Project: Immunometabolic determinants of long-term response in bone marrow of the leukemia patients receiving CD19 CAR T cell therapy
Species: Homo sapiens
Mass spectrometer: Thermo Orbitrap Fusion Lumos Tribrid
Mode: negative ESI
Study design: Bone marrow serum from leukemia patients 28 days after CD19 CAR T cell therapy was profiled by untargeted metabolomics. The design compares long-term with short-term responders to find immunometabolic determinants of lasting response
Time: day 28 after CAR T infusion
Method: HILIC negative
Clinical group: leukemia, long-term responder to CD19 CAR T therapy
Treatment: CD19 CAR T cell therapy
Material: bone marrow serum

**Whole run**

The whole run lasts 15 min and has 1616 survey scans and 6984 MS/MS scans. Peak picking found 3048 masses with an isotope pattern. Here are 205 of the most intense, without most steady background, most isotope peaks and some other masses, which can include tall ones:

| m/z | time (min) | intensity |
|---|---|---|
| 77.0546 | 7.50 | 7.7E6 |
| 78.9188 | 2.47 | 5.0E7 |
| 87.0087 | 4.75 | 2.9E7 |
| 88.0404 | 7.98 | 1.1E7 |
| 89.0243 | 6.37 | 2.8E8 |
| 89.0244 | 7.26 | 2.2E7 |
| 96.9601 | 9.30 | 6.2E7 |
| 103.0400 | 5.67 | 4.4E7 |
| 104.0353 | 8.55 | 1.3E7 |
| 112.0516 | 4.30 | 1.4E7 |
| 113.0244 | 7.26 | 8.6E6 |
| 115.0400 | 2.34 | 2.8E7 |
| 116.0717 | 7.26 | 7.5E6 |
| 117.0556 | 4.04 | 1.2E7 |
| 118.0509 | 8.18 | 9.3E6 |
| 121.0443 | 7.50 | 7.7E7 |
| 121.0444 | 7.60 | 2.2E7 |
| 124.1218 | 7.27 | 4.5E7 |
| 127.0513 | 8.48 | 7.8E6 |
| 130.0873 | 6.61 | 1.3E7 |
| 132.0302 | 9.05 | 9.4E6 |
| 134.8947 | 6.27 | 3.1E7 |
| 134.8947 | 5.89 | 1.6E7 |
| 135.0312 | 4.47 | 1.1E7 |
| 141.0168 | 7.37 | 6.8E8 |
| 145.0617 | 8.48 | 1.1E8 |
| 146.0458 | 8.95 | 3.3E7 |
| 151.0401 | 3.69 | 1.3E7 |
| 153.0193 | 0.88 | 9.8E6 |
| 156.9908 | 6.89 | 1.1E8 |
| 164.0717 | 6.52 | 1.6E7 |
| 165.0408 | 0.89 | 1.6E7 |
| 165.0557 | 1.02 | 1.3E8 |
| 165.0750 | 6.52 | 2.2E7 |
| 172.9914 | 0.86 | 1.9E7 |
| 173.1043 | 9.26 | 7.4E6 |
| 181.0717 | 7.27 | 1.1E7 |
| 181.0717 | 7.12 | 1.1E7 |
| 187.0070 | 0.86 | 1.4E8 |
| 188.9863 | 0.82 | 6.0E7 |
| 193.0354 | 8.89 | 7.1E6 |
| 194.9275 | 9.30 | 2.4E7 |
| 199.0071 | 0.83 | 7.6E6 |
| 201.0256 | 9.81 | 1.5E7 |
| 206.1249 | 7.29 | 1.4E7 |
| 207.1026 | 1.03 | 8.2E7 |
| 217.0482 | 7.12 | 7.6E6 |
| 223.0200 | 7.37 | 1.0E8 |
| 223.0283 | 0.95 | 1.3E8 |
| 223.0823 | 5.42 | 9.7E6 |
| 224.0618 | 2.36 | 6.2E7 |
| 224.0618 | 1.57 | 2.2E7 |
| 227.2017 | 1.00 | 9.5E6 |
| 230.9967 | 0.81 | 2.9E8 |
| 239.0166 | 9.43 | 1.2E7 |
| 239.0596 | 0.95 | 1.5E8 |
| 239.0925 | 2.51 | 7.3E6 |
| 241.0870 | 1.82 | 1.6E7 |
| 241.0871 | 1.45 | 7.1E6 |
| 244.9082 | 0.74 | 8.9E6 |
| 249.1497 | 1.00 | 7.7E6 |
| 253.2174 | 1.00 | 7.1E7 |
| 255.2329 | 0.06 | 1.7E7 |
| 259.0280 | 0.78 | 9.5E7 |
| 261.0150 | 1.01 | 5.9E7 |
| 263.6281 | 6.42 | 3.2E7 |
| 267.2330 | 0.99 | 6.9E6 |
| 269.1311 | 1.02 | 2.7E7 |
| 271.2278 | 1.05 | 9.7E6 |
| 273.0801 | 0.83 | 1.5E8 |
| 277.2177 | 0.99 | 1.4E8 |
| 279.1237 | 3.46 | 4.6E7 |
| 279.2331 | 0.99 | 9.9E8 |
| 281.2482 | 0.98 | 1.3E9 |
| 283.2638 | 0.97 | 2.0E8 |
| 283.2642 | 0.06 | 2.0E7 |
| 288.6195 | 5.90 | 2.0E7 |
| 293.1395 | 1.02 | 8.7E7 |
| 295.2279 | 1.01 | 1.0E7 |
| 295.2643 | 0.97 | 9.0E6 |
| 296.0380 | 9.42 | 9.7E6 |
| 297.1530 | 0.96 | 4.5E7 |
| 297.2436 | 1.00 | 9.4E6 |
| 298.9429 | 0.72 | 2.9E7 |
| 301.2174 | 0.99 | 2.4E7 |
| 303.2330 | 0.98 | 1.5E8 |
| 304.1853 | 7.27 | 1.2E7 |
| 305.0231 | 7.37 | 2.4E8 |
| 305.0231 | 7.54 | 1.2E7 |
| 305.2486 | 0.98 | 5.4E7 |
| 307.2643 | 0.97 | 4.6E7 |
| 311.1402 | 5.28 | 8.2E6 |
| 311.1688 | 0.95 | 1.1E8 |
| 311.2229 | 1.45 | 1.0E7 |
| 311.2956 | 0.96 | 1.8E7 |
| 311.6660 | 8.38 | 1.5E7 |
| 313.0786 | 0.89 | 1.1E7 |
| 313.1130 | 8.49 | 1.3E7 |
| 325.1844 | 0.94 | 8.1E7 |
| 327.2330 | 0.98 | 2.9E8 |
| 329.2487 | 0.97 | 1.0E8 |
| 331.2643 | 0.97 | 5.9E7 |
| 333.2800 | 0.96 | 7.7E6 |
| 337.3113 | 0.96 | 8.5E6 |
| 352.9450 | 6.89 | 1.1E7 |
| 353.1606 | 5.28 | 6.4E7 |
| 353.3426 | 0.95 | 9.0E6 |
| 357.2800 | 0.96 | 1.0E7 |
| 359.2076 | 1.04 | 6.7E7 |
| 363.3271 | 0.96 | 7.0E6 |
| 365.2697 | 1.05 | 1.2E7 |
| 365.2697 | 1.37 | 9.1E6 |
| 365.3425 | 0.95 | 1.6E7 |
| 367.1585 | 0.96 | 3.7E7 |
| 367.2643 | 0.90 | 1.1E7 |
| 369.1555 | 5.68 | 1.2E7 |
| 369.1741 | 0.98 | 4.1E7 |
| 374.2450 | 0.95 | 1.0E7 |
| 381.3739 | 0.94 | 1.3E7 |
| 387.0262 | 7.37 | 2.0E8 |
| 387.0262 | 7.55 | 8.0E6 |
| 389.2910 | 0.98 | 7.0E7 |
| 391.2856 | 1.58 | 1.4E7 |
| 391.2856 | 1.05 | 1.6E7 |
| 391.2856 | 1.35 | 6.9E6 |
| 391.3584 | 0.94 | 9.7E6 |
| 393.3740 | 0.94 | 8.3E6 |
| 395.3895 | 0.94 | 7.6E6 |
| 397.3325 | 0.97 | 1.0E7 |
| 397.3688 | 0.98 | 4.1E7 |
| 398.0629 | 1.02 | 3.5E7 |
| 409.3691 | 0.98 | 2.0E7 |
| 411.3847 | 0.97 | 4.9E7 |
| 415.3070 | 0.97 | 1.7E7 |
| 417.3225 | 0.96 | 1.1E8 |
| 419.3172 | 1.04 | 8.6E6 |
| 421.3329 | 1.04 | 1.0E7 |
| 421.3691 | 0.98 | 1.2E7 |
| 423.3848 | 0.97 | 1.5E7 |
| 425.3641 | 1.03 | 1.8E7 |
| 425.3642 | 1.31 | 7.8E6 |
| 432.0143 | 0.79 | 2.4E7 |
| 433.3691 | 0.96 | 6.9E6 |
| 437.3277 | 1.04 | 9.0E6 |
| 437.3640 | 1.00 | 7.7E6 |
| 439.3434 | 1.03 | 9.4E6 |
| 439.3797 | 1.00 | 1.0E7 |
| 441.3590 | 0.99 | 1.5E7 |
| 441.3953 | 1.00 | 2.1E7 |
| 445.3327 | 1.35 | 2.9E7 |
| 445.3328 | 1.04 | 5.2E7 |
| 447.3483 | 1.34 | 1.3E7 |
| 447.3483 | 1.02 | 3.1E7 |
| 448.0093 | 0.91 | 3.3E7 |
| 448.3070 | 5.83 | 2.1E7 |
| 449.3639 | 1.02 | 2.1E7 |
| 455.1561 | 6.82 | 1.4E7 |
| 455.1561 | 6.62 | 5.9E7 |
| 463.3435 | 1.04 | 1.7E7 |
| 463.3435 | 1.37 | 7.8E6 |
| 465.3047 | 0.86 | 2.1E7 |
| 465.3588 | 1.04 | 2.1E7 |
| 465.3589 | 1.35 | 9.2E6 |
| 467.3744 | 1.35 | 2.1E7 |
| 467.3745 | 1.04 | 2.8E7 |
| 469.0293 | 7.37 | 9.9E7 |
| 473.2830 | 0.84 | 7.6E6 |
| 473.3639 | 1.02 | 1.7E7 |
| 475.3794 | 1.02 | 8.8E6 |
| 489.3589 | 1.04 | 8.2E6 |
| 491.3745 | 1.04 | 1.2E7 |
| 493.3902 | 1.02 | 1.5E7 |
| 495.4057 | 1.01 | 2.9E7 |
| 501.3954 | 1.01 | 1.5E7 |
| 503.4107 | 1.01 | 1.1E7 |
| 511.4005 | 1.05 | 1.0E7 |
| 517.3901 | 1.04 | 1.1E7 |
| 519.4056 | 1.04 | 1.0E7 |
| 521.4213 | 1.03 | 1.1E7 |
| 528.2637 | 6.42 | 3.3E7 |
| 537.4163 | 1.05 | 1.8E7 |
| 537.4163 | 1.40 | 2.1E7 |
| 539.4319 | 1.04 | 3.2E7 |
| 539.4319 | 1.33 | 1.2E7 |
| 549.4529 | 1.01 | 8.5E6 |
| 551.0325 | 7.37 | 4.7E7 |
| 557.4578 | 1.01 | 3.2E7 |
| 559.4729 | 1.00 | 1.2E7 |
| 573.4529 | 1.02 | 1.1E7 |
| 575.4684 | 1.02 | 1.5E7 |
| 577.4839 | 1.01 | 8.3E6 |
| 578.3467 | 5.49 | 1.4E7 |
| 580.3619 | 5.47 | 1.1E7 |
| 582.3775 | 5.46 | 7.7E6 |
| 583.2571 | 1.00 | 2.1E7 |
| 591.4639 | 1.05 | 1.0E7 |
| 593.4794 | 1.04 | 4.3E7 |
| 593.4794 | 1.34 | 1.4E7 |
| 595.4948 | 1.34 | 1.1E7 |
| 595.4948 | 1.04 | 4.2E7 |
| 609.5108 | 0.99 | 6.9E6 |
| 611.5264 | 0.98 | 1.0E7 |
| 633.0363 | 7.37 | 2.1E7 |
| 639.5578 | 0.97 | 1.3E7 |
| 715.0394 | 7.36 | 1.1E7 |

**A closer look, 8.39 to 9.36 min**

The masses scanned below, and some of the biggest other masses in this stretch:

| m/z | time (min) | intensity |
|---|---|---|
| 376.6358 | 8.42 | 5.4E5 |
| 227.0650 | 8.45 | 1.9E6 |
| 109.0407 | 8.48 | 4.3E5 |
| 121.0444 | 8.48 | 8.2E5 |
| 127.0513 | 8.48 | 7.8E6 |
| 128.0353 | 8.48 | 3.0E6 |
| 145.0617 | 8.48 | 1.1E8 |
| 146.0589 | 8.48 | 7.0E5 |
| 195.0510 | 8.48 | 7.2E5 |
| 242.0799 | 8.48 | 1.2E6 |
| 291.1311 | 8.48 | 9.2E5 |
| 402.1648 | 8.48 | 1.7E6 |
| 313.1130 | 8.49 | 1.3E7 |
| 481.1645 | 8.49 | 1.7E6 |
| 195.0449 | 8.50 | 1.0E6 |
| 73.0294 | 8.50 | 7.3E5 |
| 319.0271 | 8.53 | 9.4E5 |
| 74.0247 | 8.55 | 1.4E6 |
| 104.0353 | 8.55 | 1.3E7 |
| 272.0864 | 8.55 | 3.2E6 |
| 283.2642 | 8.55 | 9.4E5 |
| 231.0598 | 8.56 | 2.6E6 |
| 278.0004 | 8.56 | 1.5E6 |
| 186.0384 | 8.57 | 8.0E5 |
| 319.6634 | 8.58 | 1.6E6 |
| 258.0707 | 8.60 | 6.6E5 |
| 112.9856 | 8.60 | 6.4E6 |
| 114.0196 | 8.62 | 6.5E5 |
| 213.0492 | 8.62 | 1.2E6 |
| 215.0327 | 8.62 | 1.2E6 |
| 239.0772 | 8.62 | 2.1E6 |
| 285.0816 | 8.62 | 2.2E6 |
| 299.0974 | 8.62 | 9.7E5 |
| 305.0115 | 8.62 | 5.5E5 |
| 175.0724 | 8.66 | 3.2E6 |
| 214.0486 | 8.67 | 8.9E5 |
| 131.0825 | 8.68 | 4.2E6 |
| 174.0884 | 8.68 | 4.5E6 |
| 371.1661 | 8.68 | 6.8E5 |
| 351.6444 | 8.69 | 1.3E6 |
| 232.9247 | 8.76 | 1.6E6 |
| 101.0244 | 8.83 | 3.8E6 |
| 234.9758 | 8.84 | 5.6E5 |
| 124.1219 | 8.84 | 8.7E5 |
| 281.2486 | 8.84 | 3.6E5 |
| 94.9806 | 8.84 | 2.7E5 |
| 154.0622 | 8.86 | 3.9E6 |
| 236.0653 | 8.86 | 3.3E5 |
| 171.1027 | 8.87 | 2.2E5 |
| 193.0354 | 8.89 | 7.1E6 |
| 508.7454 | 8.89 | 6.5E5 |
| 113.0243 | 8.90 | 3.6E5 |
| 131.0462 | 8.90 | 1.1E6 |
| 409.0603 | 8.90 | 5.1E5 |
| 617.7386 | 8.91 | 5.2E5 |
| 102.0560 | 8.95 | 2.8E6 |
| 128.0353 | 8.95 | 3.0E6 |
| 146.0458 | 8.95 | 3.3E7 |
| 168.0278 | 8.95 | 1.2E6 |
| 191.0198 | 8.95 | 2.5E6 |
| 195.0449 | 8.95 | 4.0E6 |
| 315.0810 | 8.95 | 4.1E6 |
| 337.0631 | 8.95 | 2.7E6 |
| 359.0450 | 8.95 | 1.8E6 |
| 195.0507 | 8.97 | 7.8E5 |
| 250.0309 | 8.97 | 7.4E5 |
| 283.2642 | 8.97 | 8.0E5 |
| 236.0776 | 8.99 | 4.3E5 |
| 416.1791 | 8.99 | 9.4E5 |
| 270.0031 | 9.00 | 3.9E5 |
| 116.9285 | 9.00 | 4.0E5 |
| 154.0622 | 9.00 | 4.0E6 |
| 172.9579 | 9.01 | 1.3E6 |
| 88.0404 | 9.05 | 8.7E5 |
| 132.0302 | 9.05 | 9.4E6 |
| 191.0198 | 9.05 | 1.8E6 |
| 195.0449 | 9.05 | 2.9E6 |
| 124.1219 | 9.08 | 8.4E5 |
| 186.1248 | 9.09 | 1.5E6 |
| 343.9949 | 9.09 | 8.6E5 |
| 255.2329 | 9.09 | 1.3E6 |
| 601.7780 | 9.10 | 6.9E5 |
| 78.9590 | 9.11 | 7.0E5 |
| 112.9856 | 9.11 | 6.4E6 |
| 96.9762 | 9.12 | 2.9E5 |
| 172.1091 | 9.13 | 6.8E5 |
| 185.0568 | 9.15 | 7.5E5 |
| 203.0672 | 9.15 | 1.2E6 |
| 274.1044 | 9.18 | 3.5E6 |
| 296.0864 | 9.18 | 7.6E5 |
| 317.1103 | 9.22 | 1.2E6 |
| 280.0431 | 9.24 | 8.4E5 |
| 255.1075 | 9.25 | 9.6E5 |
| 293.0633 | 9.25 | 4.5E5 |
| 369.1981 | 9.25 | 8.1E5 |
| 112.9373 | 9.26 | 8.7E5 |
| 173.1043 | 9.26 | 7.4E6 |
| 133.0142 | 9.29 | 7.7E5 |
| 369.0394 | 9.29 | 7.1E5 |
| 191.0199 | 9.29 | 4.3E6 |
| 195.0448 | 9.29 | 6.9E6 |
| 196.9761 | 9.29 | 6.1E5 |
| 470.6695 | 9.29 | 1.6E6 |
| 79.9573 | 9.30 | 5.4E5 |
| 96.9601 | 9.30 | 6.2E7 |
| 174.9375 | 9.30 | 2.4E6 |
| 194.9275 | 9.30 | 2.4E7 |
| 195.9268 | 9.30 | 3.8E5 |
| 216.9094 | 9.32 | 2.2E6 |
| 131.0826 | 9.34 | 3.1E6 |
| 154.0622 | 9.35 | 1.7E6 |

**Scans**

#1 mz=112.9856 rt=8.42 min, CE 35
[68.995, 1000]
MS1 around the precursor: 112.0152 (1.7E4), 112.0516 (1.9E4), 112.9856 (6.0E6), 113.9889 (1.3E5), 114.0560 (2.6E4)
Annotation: Tentatively Trifluoroacetic acid, O=C(O)C(F)(F)F or a related isomer (C2HF3O2, [M-H]-). Likely class: Carboxylic acids and derivatives.
Chance of each structure for C2HF3O2 [M-H]-: 49% Trifluoroacetic acid, O=C(O)C(F)(F)F; 51% other
Fragment ions: 68.995: CF3- (loss of CO2)

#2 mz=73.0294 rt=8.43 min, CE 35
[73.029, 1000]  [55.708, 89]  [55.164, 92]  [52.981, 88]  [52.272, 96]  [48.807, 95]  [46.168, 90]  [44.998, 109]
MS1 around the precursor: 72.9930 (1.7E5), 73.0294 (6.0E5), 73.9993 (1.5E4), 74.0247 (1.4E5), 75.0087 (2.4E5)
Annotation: The ion is C3H5O2-. This scan alone may not settle the call.

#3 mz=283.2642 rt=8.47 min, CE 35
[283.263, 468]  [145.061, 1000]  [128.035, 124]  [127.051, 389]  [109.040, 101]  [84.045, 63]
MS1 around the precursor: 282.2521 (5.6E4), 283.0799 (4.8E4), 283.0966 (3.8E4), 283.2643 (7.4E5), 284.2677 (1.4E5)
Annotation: Ion C18H35O2-, likely [M-H]- of C18H36O2; structure open. Some main peaks are unassigned, so the spectrum may be mixed.

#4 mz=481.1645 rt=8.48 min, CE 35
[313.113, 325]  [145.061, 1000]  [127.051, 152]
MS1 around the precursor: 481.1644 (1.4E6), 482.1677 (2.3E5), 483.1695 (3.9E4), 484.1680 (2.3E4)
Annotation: Reads as magnesium adduct ion (MgC15H29N4O12-).

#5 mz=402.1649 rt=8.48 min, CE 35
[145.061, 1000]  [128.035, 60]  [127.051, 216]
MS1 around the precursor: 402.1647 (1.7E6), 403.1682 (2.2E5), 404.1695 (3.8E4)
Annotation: By mass alone: 145.061 C5H9N2O3-, 128.035 C5H6NO3-, 127.051 C5H7N2O2-. No formula scored well. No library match.

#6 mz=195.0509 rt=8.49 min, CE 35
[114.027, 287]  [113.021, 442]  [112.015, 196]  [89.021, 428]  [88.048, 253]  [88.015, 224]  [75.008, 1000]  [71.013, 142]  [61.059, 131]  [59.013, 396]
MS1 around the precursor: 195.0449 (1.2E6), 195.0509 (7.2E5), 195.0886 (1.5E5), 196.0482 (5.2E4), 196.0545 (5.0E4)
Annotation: Tentatively Gluconic acid, O=C(O)C(O)C(O)C(O)C(O)CO or a related isomer (C6H12O7, [M-H]-). Some main peaks are unassigned, so the spectrum may be mixed. The spectrum may be mixed.

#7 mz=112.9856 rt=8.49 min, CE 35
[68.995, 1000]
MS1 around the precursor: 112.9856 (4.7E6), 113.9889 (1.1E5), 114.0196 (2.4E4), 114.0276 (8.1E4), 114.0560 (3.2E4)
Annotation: Tentatively Trifluoroacetic acid, O=C(O)C(F)(F)F or a related isomer (C2HF3O2, [M-H]-).
Chance of each structure for C2HF3O2 [M-H]-: 49% Trifluoroacetic acid, O=C(O)C(F)(F)F; 51% other
Fragment ions: 68.995: CF3- (loss of CO2)

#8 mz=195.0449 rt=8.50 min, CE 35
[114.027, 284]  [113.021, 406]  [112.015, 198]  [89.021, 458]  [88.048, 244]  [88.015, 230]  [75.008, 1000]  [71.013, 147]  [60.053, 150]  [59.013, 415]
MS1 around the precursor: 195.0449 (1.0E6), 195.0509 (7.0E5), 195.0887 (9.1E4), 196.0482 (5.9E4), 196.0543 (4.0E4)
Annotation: By mass alone: 75.008 C2H3O3-, 71.013 C3H3O2-, 59.013 C2H3O2-. No formula scored well. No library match.

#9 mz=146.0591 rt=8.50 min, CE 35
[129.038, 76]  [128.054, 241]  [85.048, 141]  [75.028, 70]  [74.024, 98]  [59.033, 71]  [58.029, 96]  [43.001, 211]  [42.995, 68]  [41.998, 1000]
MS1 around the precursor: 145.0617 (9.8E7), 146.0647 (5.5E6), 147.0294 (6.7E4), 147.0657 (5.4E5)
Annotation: By mass alone: 58.029 C2H4NO-. No formula scored well. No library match. The spectrum may be mixed.

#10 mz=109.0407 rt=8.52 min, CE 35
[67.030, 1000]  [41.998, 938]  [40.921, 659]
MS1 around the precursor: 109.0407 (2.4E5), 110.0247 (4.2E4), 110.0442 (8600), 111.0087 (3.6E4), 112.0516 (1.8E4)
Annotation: Ion C5H5N2O-, likely [M-H]- of C5H6N2O; structure open.
Chance of each structure for C5H6N2O [M-H]-: 37% 1-Acetylimidazole, CC(=O)n1ccnc1; 63% other
Fragment ions: 41.998: CNO- (loss of C4H5N); 67.030: C3H3N2- (loss of C2H2O)

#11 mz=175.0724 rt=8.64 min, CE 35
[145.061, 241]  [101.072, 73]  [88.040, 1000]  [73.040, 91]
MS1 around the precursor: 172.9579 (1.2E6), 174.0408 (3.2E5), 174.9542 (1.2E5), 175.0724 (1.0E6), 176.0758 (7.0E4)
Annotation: Ion C6H11N2O4-, likely [M-H]- of C6H12N2O4; structure open. Likely class: Carboxylic acids and derivatives.
Chance of each structure for C6H12N2O4 [M-H]-: 47% H-ser-ala-oh, CC(NC(=O)C(N)CO)C(=O)O; 53% other
Fragment ions: 73.040: C2H5N2O- (loss of C4H6O3); 88.040: C3H6NO2- (loss of C3H5NO2); 101.072: C4H9N2O- (loss of C2H2O3); 145.061: C5H9N2O3- (loss of CH2O)

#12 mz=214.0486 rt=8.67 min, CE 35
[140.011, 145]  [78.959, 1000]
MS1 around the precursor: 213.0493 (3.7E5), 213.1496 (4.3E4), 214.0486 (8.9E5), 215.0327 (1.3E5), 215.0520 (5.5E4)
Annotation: The ion is C5H13NO6P-. Likely class: Glycerophospholipids.
Fragment ions: 78.959: O3P- (loss of C5H13NO3); 140.011: C2H7NO4P- (loss of C3H6O2)

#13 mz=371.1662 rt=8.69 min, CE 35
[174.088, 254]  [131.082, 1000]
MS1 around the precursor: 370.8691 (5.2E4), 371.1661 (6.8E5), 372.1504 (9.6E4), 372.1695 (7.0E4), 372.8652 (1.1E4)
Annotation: The ion is C12H24N6NaO6-. This ion alone may not settle the call.
Fragment ions: 131.082: C5H11N2O2-; 174.088: C6H12N3O3- (loss of C6H12N3NaO3)

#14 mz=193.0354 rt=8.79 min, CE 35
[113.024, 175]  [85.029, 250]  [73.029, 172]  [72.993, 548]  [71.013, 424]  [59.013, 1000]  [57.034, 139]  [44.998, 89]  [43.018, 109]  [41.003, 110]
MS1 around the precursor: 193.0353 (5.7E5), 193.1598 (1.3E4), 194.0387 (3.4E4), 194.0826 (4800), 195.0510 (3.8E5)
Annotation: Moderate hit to 2,3,4,5-tetrahydroxy-6-oxohexanoic acid, O=CC(O)C(O)C(O)C(O)C(=O)O; C6H10O7 as [M-H]-. The formula is firmer than the structure. Alternative with the same formula: Glucuronic acid (O=C(O)C1OC(O)C(O)C(O)C1O). Class: Organic oxygen compounds > Organooxygen compounds.
Fragment ions: 41.003: C2HO- (loss of C4H8O6); 43.018: C2H3O- (loss of C4H6O6); 44.998: CHO2- (loss of C5H8O5); 57.034: C3H5O- (loss of C3H4O6); 59.013: C2H3O2- (loss of C4H6O5); 71.013: C3H3O2- (loss of C3H6O5); 72.993: C2HO3- (loss of C4H8O4); 73.029: C3H5O2- (loss of C3H4O5); 85.029: C4H5O2- (loss of C2H4O5); 113.024: C5H5O3- (loss of CH4O4)

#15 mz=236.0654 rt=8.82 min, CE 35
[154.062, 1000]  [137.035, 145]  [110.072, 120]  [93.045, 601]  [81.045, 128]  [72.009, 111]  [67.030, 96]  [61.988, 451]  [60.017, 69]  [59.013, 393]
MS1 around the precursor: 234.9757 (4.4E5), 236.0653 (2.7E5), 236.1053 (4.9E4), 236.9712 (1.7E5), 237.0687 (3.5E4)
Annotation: The ion is C8H11N3NaO4-. Likely class: Carboxylic acids and derivatives. This ion alone may not settle the call.
Fragment ions: 59.013: C2H3O2- (loss of C6H8N3NaO2); 67.030: C3H3N2- (loss of C5H8NNaO4); 72.009: C2H2NO2- (loss of C6H9N2NaO2); 81.045: C4H5N2- (loss of C4H6NNaO4); 93.045: C5H5N2- (loss of C3H6NNaO4); 110.072: C5H8N3- (loss of C3H3NaO4); 137.035: C6H5N2O2- (loss of C2H6NNaO2); 154.062: C6H8N3O2- (loss of C2H3NaO2)

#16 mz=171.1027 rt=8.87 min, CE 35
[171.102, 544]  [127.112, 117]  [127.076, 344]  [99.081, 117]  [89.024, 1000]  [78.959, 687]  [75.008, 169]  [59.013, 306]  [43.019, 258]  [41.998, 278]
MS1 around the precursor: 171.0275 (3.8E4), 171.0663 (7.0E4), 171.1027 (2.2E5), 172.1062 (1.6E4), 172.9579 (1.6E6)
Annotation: Ion C9H15O3-, likely [M-H]- of C9H16O3; structure open.
Chance of each structure for C9H16O3 [M-H]-: 38% 3-Hexenyl lactate, CCC=CCCOC(=O)C(C)O; 62% other
Fragment ions: 43.019: C2H3O- (loss of C7H12O2); 59.013: C2H3O2- (loss of C7H12O); 75.008: C2H3O3- (loss of C7H12); 89.024: C3H5O3- (loss of C6H10); 99.081: C6H11O- (loss of C3H4O2); 127.076: C7H11O2- (loss of C2H4O); 127.112: C8H15O- (loss of CO2); 171.102: C9H15O3- (precursor)

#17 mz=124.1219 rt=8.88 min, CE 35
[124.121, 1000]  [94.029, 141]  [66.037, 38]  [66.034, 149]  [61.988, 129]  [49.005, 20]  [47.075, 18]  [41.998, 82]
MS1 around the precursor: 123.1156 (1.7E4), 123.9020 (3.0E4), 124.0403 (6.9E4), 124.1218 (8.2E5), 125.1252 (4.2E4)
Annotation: No formula scored well. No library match.

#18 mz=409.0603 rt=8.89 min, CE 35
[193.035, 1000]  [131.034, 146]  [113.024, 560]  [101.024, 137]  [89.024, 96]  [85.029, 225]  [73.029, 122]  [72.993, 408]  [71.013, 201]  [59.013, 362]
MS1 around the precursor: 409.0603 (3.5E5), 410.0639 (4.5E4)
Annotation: Appears at about the same time as scan 14, and together they fit one molecule, C6H10O7, as [M-H]- there and [2M+Na-2H]- here. From this scan alone: Ranked ion formulas (unconfirmed): C18H17O9S- 0.75. If right, neutral C18H18O9S, [M-H]-. Assuming C18H17O9S-: peaks explained: 193.035 C6H9O7-, 131.034 C5H7O4-, 113.024 C5H5O3-, 101.024 C4H5O3-, 89.024 C3H5O3-, 85.029 C4H5O2-, 73.029 C3H5O2-, 72.993 C2HO3-, 71.013 C3H3O2-, 59.013 C2H3O2-. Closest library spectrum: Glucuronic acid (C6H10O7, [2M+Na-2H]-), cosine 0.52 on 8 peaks; too weak to name it.

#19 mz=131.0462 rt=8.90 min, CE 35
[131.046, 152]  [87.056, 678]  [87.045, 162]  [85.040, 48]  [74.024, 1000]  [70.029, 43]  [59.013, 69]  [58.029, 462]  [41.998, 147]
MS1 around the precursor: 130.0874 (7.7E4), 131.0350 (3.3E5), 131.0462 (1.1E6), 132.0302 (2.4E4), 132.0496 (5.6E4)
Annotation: Likely Glycyl-glycine, NCC(=O)NCC(=O)O or a close isomer (C4H8N2O3, [M-H]-). Likely class: Carboxylic acids and derivatives.
Fragment ions: 41.998: CNO- (loss of C3H7NO2); 58.029: C2H4NO- (loss of C2H3NO2); 59.013: C2H3O2- (loss of C2H4N2O); 70.029: C3H4NO- (loss of CH3NO2); 74.024: C2H4NO2- (loss of C2H3NO); 85.040: C3H5N2O- (loss of CH2O2); 87.056: C3H7N2O- (loss of CO2); 131.046: C4H7N2O3- (precursor)

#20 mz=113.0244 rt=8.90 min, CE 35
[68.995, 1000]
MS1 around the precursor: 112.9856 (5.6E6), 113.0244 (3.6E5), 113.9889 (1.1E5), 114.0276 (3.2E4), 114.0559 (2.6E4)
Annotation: Appears at about the same time as scan 14, which has this ion among its fragments, so it may be a piece formed before the scan. From this scan alone: The ion is C5H5O3-. Possibly formed in the source. Some main peaks are unassigned, so the spectrum may be mixed. The spectrum may be mixed.

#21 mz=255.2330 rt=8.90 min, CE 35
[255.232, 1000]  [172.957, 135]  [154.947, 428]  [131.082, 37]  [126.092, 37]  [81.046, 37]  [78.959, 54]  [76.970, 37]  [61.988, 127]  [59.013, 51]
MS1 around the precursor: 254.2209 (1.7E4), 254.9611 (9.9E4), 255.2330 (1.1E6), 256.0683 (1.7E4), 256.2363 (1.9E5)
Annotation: Best ion formula, uncertain: C16H31O2-.

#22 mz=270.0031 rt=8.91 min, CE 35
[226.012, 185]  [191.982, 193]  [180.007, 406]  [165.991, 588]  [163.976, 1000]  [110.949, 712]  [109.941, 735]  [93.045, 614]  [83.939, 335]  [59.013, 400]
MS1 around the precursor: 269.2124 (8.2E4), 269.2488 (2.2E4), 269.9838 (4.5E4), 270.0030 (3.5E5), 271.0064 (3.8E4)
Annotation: Precursor loses CO2 to 226.012. By mass alone: 93.045 C5H5N2-, 59.013 C2H3O2-. No formula scored well. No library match.

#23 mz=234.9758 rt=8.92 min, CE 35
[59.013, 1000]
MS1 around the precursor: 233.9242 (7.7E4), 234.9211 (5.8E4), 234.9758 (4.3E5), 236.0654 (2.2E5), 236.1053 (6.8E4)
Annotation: By mass alone: 59.013 C2H3O2-. Ranked ion formulas (unconfirmed): C6H4ClN2O6- 0.20. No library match.

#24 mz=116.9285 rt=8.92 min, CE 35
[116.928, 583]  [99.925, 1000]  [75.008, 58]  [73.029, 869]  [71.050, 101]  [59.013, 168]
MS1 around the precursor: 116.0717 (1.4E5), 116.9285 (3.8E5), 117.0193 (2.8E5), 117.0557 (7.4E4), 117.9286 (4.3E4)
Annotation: Likely inorganic or metal-containing ion. This scan alone may not settle the call. The spectrum may be mixed.

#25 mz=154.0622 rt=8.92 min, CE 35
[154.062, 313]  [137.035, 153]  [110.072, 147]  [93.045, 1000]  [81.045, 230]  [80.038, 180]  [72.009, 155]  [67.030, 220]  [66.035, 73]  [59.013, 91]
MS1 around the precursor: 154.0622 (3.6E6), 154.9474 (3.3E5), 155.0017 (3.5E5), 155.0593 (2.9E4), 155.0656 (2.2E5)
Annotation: histidine, C6H9N3O2, [M-H]-, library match (level 2). SMILES NC(Cc1cnc[nH]1)C(=O)O. Belongs to Organic acids and derivatives > Carboxylic acids and derivatives.
Fragment ions: 66.035: C4H4N- (loss of C2H4N2O2); 67.030: C3H3N2- (loss of C3H5NO2); 72.009: C2H2NO2- (loss of C4H6N2); 80.038: C4H4N2-•; 81.045: C4H5N2- from *Cc1cnc[nH]1; 93.045: C5H5N2- (loss of CH3NO2); 110.072: C5H8N3- (loss of CO2); 137.035: C6H5N2O2- (loss of NH3); 154.062: C6H8N3O2- (precursor)

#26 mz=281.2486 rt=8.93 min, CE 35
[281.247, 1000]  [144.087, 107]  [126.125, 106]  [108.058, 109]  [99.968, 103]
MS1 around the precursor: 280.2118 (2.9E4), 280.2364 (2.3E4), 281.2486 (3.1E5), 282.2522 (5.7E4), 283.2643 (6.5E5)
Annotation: The ion is C18H33O2-.

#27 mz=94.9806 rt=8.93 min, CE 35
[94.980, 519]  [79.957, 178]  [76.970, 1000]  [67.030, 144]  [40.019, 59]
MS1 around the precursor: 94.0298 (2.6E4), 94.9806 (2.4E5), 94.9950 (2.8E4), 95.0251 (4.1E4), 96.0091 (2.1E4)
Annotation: Likely inorganic or metal-containing ion.

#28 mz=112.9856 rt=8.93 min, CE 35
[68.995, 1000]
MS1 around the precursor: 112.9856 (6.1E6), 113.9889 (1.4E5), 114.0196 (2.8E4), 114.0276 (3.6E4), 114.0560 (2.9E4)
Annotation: Likely Trifluoroacetic acid, O=C(O)C(F)(F)F (C2HF3O2, [M-H]-). Likely class: Carboxylic acids and derivatives.
Chance of each structure for C2HF3O2 [M-H]-: 76% Trifluoroacetic acid, O=C(O)C(F)(F)F; 24% other
Fragment ions: 68.995: CF3- (loss of CO2)

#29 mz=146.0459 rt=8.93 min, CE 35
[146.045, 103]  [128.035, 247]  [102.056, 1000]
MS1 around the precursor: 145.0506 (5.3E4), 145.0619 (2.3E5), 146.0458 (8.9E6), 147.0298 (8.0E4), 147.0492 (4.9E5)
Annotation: The ion is C5H8NO4-. Likely class: Carboxylic acids and derivatives.
Fragment ions: 102.056: C4H8NO2- (loss of CO2); 128.035: C5H6NO3- (loss of H2O); 146.045: C5H8NO4- (precursor)

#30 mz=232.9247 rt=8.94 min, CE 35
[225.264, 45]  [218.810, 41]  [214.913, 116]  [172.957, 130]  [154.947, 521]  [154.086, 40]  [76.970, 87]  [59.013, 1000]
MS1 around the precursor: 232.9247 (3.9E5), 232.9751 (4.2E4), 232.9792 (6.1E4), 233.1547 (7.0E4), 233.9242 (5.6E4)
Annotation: Likely inorganic or metal-containing ion.

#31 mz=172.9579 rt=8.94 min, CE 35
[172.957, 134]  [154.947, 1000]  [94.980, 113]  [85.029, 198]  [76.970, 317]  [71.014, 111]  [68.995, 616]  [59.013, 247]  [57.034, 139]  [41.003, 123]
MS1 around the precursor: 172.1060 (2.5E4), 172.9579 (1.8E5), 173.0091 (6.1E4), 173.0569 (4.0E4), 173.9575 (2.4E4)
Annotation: Likely inorganic or metal-containing ion.

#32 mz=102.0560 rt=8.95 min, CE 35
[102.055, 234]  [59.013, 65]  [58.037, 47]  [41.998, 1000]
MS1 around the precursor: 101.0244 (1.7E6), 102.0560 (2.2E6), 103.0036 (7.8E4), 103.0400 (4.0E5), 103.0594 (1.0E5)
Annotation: Comes out with scan 29, whose fragments include this mass, so it may be a piece broken off in the ion source. From this scan alone: The ion is C4H8NO2-. Possibly formed in the source.
Fragment ions: 41.998: CNO- (loss of C3H8O); 59.013: C2H3O2- (loss of C2H5N); 102.055: C4H8NO2- (precursor)

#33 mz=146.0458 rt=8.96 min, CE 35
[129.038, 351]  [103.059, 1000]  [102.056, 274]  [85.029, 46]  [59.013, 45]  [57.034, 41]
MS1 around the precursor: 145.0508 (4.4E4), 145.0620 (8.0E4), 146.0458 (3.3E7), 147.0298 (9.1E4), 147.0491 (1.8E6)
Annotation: The ion is C5H8NO4-. Some main peaks are unassigned, so the spectrum may be mixed.

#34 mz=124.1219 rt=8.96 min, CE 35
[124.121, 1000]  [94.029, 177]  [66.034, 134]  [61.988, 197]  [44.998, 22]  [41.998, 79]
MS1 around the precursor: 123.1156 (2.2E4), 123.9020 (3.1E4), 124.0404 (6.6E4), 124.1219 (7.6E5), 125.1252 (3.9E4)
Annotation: No formula scored well. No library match.

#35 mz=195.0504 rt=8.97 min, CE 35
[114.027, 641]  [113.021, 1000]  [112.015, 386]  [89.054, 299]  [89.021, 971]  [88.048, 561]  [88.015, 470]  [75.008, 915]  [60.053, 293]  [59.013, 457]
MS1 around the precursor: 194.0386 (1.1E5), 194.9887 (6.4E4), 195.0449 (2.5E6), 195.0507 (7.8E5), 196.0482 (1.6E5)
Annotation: The ion is C6H11O7-. Some main peaks are unassigned, so the spectrum may be mixed. The spectrum may be mixed.

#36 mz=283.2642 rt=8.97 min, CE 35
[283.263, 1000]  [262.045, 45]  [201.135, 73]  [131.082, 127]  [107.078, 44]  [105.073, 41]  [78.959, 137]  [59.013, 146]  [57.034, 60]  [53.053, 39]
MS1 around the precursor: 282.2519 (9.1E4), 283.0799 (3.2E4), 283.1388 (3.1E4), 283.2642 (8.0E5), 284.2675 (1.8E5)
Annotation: Ion C18H35O2-, likely [M-H]- of C18H36O2; structure open.

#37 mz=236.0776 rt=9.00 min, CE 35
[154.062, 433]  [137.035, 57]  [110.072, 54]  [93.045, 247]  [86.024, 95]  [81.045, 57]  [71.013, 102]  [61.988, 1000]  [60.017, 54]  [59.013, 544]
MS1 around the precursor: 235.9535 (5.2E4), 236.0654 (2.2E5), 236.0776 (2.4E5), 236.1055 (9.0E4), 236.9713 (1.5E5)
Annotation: Best ion formula, uncertain: C8H14NO7-. The spectrum may be mixed.
Fragment ions: 59.013: C2H3O2- (loss of C6H11NO5); 71.013: C3H3O2- (loss of C5H11NO5); 86.024: C3H4NO2- (loss of C5H10O5)

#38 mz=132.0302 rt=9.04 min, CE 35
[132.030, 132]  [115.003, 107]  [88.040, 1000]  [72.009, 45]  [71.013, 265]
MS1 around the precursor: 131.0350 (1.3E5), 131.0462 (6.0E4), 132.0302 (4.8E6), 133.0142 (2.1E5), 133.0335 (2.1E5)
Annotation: Aspartic acid, NC(CC(=O)O)C(=O)O; C4H7NO4, [M-H]-. No standard was run. Likely class: Carboxylic acids and derivatives.
Chance of each structure for C4H7NO4 [M-H]-: 97% Aspartic acid, NC(CC(=O)O)C(=O)O; 3% other
Fragment ions: 71.013: C3H3O2- (loss of CH3NO2); 72.009: C2H2NO2- (loss of C2H4O2); 88.040: C3H6NO2- (loss of CO2); 115.003: C4H3O4- (loss of NH3); 132.030: C4H6NO4- (precursor)

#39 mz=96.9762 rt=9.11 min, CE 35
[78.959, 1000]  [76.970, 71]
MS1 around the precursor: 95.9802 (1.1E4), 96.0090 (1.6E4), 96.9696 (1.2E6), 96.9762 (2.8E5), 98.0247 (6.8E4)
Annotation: Likely inorganic or metal-containing ion. The spectrum may be mixed.

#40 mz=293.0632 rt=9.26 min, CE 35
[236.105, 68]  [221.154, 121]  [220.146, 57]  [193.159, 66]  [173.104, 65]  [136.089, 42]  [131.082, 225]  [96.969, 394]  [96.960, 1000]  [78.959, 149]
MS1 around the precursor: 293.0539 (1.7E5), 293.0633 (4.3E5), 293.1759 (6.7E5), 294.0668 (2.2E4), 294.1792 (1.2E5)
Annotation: By mass alone: 173.104 C6H13N4O2-, 131.082 C5H11N2O2-. No formula scored well. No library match. The spectrum may be mixed.

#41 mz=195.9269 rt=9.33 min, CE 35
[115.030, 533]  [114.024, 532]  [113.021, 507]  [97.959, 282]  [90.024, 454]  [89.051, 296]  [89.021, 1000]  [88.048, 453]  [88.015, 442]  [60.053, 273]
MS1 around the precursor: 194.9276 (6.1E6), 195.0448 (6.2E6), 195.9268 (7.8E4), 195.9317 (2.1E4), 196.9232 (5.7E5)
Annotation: No formula scored well. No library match. The spectrum may be mixed.

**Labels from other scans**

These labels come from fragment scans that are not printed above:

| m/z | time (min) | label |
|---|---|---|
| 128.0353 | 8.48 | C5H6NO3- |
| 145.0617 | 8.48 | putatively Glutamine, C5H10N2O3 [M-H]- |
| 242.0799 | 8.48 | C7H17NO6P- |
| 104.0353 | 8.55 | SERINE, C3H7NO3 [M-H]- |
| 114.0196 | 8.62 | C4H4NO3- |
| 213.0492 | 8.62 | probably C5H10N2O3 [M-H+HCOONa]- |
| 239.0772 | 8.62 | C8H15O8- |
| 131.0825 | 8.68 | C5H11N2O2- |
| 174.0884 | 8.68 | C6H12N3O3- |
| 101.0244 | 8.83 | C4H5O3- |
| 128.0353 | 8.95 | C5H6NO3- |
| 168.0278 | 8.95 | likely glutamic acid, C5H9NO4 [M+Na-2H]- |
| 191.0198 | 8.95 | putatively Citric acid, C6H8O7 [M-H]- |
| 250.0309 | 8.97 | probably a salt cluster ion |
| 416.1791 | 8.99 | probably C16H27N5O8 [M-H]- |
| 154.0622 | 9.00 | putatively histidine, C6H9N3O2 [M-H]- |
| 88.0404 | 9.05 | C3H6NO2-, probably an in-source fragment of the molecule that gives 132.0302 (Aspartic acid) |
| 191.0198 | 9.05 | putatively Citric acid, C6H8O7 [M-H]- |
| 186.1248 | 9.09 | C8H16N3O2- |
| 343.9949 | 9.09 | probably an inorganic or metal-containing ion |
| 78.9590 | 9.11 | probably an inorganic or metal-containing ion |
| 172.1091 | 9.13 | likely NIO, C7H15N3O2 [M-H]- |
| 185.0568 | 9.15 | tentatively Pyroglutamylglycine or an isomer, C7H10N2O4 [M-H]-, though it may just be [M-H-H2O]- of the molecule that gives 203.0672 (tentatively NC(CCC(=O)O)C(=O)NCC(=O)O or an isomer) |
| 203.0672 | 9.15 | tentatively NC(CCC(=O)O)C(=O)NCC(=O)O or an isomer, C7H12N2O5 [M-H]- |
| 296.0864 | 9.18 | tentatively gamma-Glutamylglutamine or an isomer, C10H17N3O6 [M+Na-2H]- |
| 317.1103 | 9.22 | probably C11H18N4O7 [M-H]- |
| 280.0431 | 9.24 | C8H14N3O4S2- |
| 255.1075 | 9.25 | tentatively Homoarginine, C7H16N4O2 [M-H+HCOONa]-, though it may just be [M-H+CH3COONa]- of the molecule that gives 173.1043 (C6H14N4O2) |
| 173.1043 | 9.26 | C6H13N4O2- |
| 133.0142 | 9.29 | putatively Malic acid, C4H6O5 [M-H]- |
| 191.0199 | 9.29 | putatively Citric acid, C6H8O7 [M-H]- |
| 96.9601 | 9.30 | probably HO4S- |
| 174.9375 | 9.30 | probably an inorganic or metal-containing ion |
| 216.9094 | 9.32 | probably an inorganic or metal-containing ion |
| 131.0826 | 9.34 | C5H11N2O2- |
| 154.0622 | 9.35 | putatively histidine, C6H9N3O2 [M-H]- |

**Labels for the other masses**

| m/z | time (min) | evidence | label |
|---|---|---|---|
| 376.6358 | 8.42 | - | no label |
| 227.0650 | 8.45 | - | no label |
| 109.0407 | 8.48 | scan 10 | probably C5H6N2O [M-H]- |
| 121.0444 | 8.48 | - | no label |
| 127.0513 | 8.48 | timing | probably [M-H-H2O]- of the molecule that gives 145.0617 (putatively Glutamine) |
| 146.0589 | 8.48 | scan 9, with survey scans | probably an isotope peak of 145.0617 |
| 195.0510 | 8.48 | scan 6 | tentatively Gluconic acid or an isomer, C6H12O7 [M-H]- (the spectrum may be mixed) |
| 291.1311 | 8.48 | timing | probably [2M-H]- of the molecule that gives 145.0617 (putatively Glutamine) |
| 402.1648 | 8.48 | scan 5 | no label |
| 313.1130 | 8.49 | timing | probably [2M+Na-2H]- of the molecule that gives 145.0617 (putatively Glutamine) |
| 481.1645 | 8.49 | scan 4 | probably a magnesium adduct ion |
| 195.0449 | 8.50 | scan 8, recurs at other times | no label (perhaps background, or a peak's tail) |
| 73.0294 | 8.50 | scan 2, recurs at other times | probably C3H5O2- (perhaps background, or a peak's tail) |
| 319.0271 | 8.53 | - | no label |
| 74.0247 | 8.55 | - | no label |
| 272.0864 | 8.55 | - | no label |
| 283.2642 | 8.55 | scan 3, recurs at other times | probably C18H36O2 [M-H]- (the spectrum may be mixed) (perhaps background, or a peak's tail) |
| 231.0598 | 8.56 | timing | probably [2M+Na-2H]- of the molecule that gives 104.0353 (SERINE) |
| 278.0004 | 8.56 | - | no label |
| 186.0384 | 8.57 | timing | probably [M-H+CH3COONa]- of the molecule that gives 104.0353 (SERINE) |
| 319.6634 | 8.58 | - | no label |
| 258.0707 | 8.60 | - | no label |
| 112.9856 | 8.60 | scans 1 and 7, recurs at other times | tentatively Trifluoroacetic acid or an isomer, C2HF3O2 [M-H]-, usually a lab contaminant (perhaps background, or a peak's tail) |
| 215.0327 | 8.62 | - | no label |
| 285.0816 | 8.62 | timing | probably [M+HCOO]- of the molecule that gives 239.0772 (C8H16O8) |
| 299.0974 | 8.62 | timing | probably [M+CH3COO]- of the molecule that gives 239.0772 (C8H16O8) |
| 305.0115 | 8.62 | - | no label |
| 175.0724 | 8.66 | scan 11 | probably C6H12N2O4 [M-H]- |
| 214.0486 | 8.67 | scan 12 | C5H13NO6P- |
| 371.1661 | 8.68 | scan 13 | probably C12H24N6NaO6- |
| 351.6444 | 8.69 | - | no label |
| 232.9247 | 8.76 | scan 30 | probably an inorganic or metal-containing ion |
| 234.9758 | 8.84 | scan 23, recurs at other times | no label (perhaps background, or a peak's tail) |
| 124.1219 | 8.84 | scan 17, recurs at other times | no label (perhaps background, or a peak's tail) |
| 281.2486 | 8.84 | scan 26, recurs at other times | probably C18H33O2- (perhaps background, or a peak's tail) |
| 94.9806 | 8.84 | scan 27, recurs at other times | probably an inorganic or metal-containing ion (perhaps background, or a peak's tail) |
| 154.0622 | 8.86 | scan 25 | putatively histidine, C6H9N3O2 [M-H]- |
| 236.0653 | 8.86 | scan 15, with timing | probably [M-H+CH3COONa]- of the molecule that gives 154.0622 (putatively histidine) |
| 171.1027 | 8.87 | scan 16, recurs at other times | probably C9H16O3 [M-H]- (perhaps background, or a peak's tail) |
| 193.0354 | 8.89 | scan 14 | tentatively 2,3,4,5-tetrahydroxy-6-oxohexanoic acid or an isomer, C6H10O7 [M-H]- |
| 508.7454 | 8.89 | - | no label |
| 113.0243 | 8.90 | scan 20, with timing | C5H5O3-, probably an in-source fragment of the molecule that gives 193.0354 (tentatively 2,3,4,5-tetrahydroxy-6-oxohexanoic acid or an isomer) |
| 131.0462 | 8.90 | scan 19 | likely Glycyl-glycine or an isomer, C4H8N2O3 [M-H]- |
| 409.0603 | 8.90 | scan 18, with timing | probably [2M+Na-2H]- of the molecule that gives 193.0354 (tentatively 2,3,4,5-tetrahydroxy-6-oxohexanoic acid or an isomer) |
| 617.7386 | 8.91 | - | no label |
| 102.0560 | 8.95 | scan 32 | C4H8NO2- |
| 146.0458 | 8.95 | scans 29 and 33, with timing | probably [M-H]- of the molecule that gives 168.0278 (likely glutamic acid) |
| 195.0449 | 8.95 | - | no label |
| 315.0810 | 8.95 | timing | probably [2M+Na-2H]- of the molecule that gives 168.0278 (likely glutamic acid) |
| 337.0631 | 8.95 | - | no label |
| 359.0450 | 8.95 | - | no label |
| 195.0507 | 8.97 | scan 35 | probably C6H11O7- (the spectrum may be mixed) |
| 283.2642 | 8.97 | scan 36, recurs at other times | probably C18H36O2 [M-H]- (perhaps background, or a peak's tail) |
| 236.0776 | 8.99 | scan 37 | tentatively C8H14NO7- (the spectrum may be mixed) |
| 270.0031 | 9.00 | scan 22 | no label |
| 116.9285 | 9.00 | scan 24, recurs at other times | probably an inorganic or metal-containing ion (perhaps background, or a peak's tail) |
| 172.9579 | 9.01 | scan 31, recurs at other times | probably an inorganic or metal-containing ion (perhaps background, or a peak's tail) |
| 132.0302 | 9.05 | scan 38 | Aspartic acid, C4H7NO4 [M-H]- |
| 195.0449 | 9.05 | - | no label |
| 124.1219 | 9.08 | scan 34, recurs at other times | no label (perhaps background, or a peak's tail) |
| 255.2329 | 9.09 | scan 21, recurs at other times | tentatively C16H31O2- (perhaps background, or a peak's tail) |
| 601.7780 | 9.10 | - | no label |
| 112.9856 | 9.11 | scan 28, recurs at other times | likely Trifluoroacetic acid, C2HF3O2 [M-H]-, usually a lab contaminant (perhaps background, or a peak's tail) |
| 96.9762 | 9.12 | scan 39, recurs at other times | probably an inorganic or metal-containing ion (perhaps background, or a peak's tail) |
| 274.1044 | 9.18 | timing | probably [M-H]- of the molecule that gives 296.0864 (tentatively gamma-Glutamylglutamine or an isomer) |
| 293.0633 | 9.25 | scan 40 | no label |
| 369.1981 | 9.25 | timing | probably [2M+Na-2H]- of the molecule that gives 173.1043 (C6H14N4O2) |
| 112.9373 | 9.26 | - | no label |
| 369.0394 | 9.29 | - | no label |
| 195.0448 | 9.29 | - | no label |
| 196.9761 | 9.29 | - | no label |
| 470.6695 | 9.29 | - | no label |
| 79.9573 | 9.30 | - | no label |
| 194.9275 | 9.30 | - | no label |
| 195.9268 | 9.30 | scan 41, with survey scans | probably an isotope peak of 194.9275 |

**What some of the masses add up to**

- At 8.48 min, 4 masses probably come from one molecule, putatively Glutamine (C5H10N2O3): 145.0617 [M-H]-, 127.0513 [M-H-H2O]-, 291.1311 [2M-H]- and 313.1130 [2M+Na-2H]-.
- At 8.55 min, 3 masses probably come from one molecule, SERINE (C3H7NO3): 104.0353 [M-H]-, 186.0384 [M-H+CH3COONa]- and 231.0598 [2M+Na-2H]-.
- At 8.62 min, 3 masses probably come from one molecule, C8H16O8: 239.0772 [M-H]-, 285.0816 [M+HCOO]- and 299.0974 [M+CH3COO]-.
- At 8.86 min, 2 masses probably come from one molecule, putatively histidine (C6H9N3O2): 154.0622 [M-H]- and 236.0653 [M-H+CH3COONa]-.
- At 8.89 min, 3 masses probably come from one molecule, tentatively 2,3,4,5-tetrahydroxy-6-oxohexanoic acid or an isomer (C6H10O7): 193.0354 [M-H]-, 409.0603 [2M+Na-2H]- and 113.0243 fragment.
- At 8.95 min, 3 masses probably come from one molecule, likely glutamic acid (C5H9NO4): 168.0278 [M+Na-2H]-, 146.0458 [M-H]- and 315.0810 [2M+Na-2H]-.
- At 9.05 min, 2 masses probably come from one molecule, Aspartic acid (C4H7NO4): 132.0302 [M-H]- and 88.0404 fragment.
- At 9.18 min, 2 masses probably come from one molecule, tentatively gamma-Glutamylglutamine or an isomer (C10H17N3O6): 296.0864 [M+Na-2H]- and 274.1044 [M-H]-.
- At 9.26 min, 2 masses probably come from one molecule, C6H14N4O2: 173.1043 [M-H]- and 369.1981 [2M+Na-2H]-.